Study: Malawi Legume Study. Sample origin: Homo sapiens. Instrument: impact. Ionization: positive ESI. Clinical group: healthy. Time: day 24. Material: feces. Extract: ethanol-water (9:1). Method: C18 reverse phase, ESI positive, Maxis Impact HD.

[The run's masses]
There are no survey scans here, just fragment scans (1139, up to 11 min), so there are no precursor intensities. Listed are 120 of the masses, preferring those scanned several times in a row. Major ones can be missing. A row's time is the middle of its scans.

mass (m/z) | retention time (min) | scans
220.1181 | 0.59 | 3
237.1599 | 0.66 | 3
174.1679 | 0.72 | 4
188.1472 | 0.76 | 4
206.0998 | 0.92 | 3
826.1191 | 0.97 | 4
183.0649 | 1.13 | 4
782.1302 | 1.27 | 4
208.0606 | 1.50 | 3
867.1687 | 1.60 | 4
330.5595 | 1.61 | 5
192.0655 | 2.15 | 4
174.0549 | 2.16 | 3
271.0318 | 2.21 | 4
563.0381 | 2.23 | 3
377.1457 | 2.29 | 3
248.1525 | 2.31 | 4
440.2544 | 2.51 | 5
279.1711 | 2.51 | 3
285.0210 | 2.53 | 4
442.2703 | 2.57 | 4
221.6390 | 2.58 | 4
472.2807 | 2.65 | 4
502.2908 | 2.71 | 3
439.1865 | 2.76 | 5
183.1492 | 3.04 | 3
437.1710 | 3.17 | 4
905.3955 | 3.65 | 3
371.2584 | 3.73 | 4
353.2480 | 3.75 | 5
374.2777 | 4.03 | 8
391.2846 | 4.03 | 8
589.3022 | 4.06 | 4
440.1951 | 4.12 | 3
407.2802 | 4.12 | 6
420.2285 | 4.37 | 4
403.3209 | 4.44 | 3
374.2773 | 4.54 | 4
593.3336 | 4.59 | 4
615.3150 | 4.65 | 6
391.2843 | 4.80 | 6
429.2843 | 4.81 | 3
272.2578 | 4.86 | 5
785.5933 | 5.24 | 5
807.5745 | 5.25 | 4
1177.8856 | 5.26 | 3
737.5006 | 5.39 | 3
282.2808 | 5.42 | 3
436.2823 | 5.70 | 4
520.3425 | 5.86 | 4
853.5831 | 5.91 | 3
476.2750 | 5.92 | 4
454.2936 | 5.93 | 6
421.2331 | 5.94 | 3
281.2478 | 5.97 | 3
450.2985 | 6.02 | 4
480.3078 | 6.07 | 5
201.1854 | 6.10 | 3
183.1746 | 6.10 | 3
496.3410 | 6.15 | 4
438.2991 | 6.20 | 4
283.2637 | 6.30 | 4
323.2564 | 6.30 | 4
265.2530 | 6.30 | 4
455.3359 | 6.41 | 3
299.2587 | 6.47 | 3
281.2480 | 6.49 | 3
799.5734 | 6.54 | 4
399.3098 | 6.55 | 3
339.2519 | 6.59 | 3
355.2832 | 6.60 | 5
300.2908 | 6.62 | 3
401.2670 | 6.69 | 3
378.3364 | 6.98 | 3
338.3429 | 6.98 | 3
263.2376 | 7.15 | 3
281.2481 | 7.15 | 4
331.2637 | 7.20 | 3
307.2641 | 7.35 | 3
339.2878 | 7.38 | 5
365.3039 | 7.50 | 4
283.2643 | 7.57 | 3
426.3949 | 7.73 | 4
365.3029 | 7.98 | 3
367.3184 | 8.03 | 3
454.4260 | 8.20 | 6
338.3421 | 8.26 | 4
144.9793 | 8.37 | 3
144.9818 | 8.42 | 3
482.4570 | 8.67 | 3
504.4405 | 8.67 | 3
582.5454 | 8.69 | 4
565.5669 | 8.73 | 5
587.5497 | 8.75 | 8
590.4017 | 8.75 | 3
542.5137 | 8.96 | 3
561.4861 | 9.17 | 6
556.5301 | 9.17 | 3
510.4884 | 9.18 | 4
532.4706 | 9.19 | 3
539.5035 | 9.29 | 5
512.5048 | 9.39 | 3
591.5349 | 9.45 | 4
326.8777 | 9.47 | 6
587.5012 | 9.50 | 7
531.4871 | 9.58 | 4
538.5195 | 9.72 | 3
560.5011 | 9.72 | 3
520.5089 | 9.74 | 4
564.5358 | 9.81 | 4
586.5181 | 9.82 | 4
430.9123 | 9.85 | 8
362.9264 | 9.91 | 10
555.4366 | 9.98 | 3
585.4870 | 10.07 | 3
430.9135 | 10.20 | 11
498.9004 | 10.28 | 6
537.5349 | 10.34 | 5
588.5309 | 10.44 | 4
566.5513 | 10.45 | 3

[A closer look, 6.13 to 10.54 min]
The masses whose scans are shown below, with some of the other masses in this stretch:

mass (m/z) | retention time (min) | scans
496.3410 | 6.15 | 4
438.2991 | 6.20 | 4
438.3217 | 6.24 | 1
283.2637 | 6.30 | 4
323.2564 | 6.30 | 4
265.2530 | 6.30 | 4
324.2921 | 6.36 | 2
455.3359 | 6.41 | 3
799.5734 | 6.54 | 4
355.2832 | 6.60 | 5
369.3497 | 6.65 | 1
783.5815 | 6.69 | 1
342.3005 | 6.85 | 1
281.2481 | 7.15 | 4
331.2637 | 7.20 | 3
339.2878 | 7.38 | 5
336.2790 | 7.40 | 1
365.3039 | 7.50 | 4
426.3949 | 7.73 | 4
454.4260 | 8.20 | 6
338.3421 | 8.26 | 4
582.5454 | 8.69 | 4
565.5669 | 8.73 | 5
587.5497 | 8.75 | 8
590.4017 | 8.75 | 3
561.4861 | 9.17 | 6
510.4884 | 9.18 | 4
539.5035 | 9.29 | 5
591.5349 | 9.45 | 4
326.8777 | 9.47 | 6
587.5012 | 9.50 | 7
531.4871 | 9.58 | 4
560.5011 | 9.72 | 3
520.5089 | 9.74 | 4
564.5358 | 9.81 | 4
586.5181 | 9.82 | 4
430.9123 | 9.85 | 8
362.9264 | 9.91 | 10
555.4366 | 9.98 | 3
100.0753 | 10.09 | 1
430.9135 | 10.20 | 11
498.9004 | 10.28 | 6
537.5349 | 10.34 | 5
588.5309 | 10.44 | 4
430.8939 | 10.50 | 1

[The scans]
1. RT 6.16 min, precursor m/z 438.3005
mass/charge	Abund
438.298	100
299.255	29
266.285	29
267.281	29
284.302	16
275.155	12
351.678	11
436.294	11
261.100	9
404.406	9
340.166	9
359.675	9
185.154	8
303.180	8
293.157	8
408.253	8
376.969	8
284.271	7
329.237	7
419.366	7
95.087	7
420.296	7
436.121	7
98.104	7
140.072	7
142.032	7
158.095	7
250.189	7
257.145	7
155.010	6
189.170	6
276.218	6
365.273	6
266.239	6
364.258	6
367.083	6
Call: Composition C21H45NO6P+; not identified further. A better scan would help confirm this.

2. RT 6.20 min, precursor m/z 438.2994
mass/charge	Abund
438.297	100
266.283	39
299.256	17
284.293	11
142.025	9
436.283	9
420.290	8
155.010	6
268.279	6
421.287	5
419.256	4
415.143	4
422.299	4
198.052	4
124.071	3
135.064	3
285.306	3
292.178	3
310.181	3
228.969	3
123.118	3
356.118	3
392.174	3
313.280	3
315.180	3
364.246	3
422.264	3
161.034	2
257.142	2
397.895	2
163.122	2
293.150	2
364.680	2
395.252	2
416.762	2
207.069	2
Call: Tentative composition C21H45NO6P+.

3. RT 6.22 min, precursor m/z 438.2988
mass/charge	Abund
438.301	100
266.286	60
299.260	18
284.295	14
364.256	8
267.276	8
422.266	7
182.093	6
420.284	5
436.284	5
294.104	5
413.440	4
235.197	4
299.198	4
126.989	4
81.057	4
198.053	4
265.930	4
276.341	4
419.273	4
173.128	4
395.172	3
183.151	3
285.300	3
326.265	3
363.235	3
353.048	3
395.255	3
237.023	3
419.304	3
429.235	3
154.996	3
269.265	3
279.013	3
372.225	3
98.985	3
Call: Tentative composition C21H45NO6P+.

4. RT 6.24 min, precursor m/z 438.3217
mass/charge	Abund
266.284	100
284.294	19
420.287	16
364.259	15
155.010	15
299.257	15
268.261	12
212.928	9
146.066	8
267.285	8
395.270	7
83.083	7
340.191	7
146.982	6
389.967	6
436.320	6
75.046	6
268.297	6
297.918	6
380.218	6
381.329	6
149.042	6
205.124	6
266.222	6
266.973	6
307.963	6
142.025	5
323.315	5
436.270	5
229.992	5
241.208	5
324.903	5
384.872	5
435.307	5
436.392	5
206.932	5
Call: Tentative composition C25H44NO5+.
Peak formulas, by exact mass: 420.287 C25H40O5+•; 299.257 C18H35O3+ (C7H9NO2 lost); 284.294 C18H38NO+ (C7H6O4 lost); 266.284 C18H36N+ (C7H8O5 lost)

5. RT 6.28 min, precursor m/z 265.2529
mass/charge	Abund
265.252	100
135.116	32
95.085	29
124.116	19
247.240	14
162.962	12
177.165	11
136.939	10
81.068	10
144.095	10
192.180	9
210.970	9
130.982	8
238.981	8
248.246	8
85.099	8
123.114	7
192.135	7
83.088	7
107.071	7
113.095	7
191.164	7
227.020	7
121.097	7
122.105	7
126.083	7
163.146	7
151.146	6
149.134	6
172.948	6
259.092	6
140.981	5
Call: Composition C18H33O+; not identified further.

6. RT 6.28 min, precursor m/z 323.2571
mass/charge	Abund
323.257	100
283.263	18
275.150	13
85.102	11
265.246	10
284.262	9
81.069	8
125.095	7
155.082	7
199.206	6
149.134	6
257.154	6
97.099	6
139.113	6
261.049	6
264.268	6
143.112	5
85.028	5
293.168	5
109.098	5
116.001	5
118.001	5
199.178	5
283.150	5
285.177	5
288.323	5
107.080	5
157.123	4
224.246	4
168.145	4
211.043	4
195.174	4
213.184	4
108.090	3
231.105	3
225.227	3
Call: Tentative composition C20H35O3+. A better scan would help confirm this.

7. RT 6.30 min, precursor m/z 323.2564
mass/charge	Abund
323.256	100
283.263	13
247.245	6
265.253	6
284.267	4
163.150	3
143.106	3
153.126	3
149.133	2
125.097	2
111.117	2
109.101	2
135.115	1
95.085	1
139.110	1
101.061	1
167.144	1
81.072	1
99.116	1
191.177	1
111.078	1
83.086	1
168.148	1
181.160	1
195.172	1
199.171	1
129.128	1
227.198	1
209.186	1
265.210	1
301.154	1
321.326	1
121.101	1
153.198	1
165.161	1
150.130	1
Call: Tentative composition C18H36NaO3+.
Peak formulas, by exact mass: 323.256 C18H36NaO3+ (precursor); 283.263 C18H35O2+ (HNaO lost); 265.253 C18H33O+; 195.172 C11H24NaO+ (C7H12O2 lost); 153.126 C10H17O+; 149.133 C11H17+; 143.106 C8H15O2+ (C10H21NaO lost); 139.110 C7H16NaO+ (C11H20O2 lost); 129.128 C8H17O+ (C10H19NaO2 lost); 125.097 C8H13O+; 121.101 C9H13+; 111.117 C8H15+; 111.078 C5H12NaO+; 109.101 C8H13+; 99.116 C7H15+; 95.085 C7H11+; 83.086 C6H11+

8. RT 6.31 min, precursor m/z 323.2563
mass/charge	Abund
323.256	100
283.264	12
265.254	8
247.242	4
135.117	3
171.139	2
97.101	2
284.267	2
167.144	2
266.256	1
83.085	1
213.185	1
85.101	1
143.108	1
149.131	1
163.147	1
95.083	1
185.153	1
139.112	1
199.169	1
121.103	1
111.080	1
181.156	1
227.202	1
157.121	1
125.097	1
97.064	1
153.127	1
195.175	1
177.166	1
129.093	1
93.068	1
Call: Tentative composition C18H36NaO3+.
Peak formulas, by exact mass: 323.256 C18H36NaO3+ (precursor); 283.264 C18H35O2+ (HNaO lost); 265.254 C18H33O+; 247.242 C18H31+; 213.185 C13H25O2+ (C5H11NaO lost); 199.169 C12H23O2+ (C6H13NaO lost); 195.175 C13H23O+; 185.153 C11H21O2+ (C7H15NaO lost); 181.156 C10H22NaO+ (C8H14O2 lost); 167.144 C11H19O+; 153.127 C10H17O+; 143.108 C8H15O2+ (C10H21NaO lost); 139.112 C9H15O+; 135.117 C10H15+; 125.097 C8H13O+; 111.080 C7H11O+; 97.101 C7H13+; 97.064 C6H9O+; 85.101 C6H13+; 83.085 C6H11+

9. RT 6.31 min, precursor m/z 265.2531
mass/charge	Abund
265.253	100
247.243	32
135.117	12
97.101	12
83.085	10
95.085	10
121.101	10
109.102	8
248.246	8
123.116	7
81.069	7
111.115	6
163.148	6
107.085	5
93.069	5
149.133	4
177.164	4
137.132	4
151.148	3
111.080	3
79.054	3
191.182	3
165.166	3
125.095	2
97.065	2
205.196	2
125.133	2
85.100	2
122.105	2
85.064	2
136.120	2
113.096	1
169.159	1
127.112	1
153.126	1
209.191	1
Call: Composition C18H33O+; not identified further. Likely class: Fatty Acyls.
Peak formulas, by exact mass: 265.253 C18H33O+ (precursor); 209.191 C14H25O+ (C4H8 lost); 205.196 C15H25+ (C3H8O lost); 177.164 C13H21+ (C5H12O lost); 169.159 C11H21O+ (C7H12 lost); 163.148 C12H19+ (C6H14O lost); 151.148 C11H19+ (C7H14O lost); 149.133 C11H17+ (C7H16O lost); 137.132 C10H17+ (C8H16O lost); 135.117 C10H15+ (C8H18O lost); 127.112 C8H15O+ (C10H18 lost); 125.133 C9H17+ (C9H16O lost); 125.095 C8H13O+ (C10H20 lost); 123.116 C9H15+ (C9H18O lost); 121.101 C9H13+ (C9H20O lost); 113.096 C7H13O+ (C11H20 lost); 111.080 C7H11O+ (C11H22 lost); 109.102 C8H13+ (C10H20O lost); 107.085 C8H11+ (C10H22O lost); 97.101 C7H13+ (C11H20O lost); 97.065 C6H9O+ (C12H24 lost); 95.085 C7H11+ (C11H22O lost); 93.069 C7H9+ (C11H24O lost); 85.064 C5H9O+ (C13H24 lost); 83.085 C6H11+ (C12H22O lost); 81.069 C6H9+ (C12H24O lost); 79.054 C6H7+ (C12H26O lost)

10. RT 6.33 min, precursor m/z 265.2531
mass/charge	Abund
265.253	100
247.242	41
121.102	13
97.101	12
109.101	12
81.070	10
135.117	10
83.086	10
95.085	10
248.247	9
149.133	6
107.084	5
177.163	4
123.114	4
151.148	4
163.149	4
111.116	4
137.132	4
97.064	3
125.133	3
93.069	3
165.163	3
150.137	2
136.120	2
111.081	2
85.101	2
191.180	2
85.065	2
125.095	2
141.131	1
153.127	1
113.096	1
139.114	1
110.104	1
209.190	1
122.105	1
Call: Composition C18H33O+; not identified further. Likely class: Fatty Acyls.
Peak formulas, by exact mass: 265.253 C18H33O+ (precursor); 247.242 C18H31+ (H2O lost); 191.180 C14H23+ (C4H10O lost); 177.163 C13H21+ (C5H12O lost); 165.163 C12H21+ (C6H12O lost); 151.148 C11H19+ (C7H14O lost); 149.133 C11H17+ (C7H16O lost); 137.132 C10H17+ (C8H16O lost); 135.117 C10H15+ (C8H18O lost); 125.133 C9H17+ (C9H16O lost); 125.095 C8H13O+ (C10H20 lost); 121.102 C9H13+ (C9H20O lost); 111.081 C7H11O+ (C11H22 lost); 109.101 C8H13+ (C10H20O lost); 97.101 C7H13+ (C11H20O lost); 97.064 C6H9O+ (C12H24 lost); 95.085 C7H11+ (C11H22O lost); 93.069 C7H9+ (C11H24O lost); 85.101 C6H13+ (C12H20O lost); 85.065 C5H9O+ (C13H24 lost); 83.086 C6H11+ (C12H22O lost); 81.070 C6H9+ (C12H24O lost)

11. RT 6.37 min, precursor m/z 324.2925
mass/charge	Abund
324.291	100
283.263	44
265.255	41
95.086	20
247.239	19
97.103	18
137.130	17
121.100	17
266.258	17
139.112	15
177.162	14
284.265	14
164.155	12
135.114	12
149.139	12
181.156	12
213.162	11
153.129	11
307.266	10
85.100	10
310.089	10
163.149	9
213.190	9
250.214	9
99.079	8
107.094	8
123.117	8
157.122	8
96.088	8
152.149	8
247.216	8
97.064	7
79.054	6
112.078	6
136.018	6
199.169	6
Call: Losses from the precursor: NH3 to 307.266. By mass alone: 123.117 C9H15+, 95.086 C7H11+, 79.054 C6H7+.

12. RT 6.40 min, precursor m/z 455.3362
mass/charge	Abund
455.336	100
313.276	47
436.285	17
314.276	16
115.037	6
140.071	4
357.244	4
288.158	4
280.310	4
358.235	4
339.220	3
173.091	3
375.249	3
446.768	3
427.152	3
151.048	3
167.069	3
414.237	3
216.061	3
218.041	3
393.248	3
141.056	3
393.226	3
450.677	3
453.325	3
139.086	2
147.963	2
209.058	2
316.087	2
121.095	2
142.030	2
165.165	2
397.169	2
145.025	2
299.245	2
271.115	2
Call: Tentative composition C24H48NaO6+. A better scan would help confirm this.

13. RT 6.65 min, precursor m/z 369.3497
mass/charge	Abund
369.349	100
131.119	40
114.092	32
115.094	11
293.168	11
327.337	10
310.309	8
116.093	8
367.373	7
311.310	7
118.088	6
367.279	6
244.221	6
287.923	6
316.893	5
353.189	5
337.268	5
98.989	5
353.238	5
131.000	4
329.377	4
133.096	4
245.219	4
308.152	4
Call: Tentative composition C22H45N2O2+. A better scan would help confirm this.

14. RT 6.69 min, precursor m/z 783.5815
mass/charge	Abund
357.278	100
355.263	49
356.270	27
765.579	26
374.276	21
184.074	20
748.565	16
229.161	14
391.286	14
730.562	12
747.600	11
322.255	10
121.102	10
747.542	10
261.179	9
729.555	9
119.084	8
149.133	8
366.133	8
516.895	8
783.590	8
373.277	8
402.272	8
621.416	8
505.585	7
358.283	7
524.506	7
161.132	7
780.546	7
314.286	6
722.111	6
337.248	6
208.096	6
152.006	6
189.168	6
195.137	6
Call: Ion C48H79O8+, likely [M+H]+ of C48H78O8; structure open. A better scan would help confirm this.
Peak formulas, by exact mass: 748.565 C48H76O6+•; 357.278 C24H37O2+; 356.270 C24H36O2+•; 355.263 C24H35O2+; 195.137 C12H19O2+; 161.132 C12H17+; 149.133 C11H17+
Structure candidates for C48H78O8 [M+H]+, most likely first: CC(CCC(=O)OC1CCC2(C)C(C1)CC(O)C1C2CC(O)C2(C)C(C(C)CCC(=O)O)CCC12)C1CCC2C3C(O)CC4CC(O)CCC4(C)C3CCC12C (0.12); CC(CCC(=O)O)C1CCC2C3C(O)CC4CC(OC(=O)CCC(C)C5CCC6C7C(O)CC8CC(O)CCC8(C)C7CC(O)C56C)CCC4(C)C3CCC12C (0.12); CC(CCC(=O)OC1CCC2(C)C(C1)CC(O)C1C2CC(O)C2(C)C(C(C)CCC(=O)O)CCC12)C1CCC2C3CCC4CC(O)CCC4(C)C3CC(O)C12C (0.08); CC(CCC(=O)O)C1CCC2C3C(O)CC4CC(O)(C(CC(=O)O)C(C)C5CCC6C7C(O)CC8CC(O)CCC8(C)C7CCC56C)CCC4(C)C3CCC12C (0.04); none of these (0.64)

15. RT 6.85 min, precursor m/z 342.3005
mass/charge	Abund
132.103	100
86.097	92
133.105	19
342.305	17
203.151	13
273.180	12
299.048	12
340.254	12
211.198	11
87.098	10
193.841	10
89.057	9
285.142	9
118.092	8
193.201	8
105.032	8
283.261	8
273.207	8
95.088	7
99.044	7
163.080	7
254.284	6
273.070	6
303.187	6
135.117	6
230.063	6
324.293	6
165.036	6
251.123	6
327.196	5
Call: Ion C20H40NO3+, likely [M+H]+ of C20H39NO3; structure open.
Peak formulas, by exact mass: 254.284 C17H36N+ (C3H4O3 lost); 135.117 C10H15+; 132.103 C6H14NO2+; 99.044 C5H7O2+; 86.097 C5H12N+
Structure candidates for C20H39NO3 [M+H]+, most likely first: 2-(tetradecanoylamino)hexanoic acid, CCCCCCCCCCCCCC(=O)NC(CCCC)C(=O)O (0.19); Leu-C14:0, CCCCCCCCCCCCCC(=O)NC(CC(C)C)C(=O)O (0.18); 3-methyl-2-(tetradecanoylamino)pentanoic acid, CCCCCCCCCCCCCC(=O)NC(C(=O)O)C(C)CC (0.05); none of these (0.58)

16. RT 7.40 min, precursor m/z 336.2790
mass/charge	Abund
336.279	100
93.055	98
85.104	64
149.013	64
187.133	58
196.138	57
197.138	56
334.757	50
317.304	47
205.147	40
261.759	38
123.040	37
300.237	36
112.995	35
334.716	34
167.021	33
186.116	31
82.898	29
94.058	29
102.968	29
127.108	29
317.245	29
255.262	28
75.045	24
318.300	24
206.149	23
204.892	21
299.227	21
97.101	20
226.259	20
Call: By mass alone: 97.101 C7H13+, 93.055 C3H9O3+.

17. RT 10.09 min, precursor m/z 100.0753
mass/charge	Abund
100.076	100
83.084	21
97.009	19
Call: Tentative composition C5H10NO+. A better scan would help confirm this.

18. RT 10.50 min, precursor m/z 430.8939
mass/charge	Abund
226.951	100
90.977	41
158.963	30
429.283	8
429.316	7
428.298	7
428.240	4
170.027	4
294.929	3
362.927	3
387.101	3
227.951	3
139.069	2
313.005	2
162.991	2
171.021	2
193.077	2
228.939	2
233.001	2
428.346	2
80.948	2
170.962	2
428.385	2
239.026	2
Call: Likely inorganic or metal-containing ion.

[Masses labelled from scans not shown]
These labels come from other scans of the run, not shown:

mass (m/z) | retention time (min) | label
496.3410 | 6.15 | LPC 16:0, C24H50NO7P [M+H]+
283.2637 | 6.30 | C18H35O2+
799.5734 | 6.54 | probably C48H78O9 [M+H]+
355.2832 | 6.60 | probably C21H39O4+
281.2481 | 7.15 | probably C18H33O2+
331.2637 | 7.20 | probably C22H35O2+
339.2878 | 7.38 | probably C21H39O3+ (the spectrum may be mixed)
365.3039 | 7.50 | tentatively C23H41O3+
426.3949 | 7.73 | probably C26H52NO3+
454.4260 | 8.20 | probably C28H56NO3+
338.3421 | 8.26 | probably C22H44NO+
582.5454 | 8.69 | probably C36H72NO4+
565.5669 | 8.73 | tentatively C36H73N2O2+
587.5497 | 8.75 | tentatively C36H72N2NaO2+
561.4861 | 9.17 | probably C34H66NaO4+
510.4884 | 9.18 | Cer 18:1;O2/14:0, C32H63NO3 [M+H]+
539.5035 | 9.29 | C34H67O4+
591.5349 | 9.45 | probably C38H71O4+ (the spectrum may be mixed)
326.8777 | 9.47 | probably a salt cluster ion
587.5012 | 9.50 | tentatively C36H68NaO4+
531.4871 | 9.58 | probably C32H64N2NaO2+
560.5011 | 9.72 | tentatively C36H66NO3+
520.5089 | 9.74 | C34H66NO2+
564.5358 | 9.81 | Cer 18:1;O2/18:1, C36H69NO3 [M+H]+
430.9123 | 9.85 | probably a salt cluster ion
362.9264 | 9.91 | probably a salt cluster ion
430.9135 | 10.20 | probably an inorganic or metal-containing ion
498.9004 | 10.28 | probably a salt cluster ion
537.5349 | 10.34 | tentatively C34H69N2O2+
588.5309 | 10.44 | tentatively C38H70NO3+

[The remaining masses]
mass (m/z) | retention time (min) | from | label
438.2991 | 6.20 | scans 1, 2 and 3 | probably C21H45NO6P+
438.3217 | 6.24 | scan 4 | tentatively C25H44NO5+
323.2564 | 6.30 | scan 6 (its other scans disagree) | tentatively C20H35O3+
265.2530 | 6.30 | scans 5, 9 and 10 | probably C18H33O+
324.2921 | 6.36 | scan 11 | unassigned
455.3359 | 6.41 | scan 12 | tentatively C24H48NaO6+
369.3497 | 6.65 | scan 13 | tentatively C22H45N2O2+
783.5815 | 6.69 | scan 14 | probably C48H78O8 [M+H]+
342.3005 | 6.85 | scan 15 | probably C20H39NO3 [M+H]+
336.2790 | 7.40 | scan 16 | unassigned
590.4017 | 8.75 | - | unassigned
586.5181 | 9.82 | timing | probably [M+Na]+ of the molecule that gives 564.5358 (Cer 18:1;O2/18:1)
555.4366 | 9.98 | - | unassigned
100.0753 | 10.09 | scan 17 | tentatively C5H10NO+
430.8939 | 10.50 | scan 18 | probably an inorganic or metal-containing ion

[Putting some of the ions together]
- At 9.81 min, 2 masses probably come from one molecule, Cer 18:1;O2/18:1 (C36H69NO3): 564.5358 [M+H]+ and 586.5181 [M+Na]+.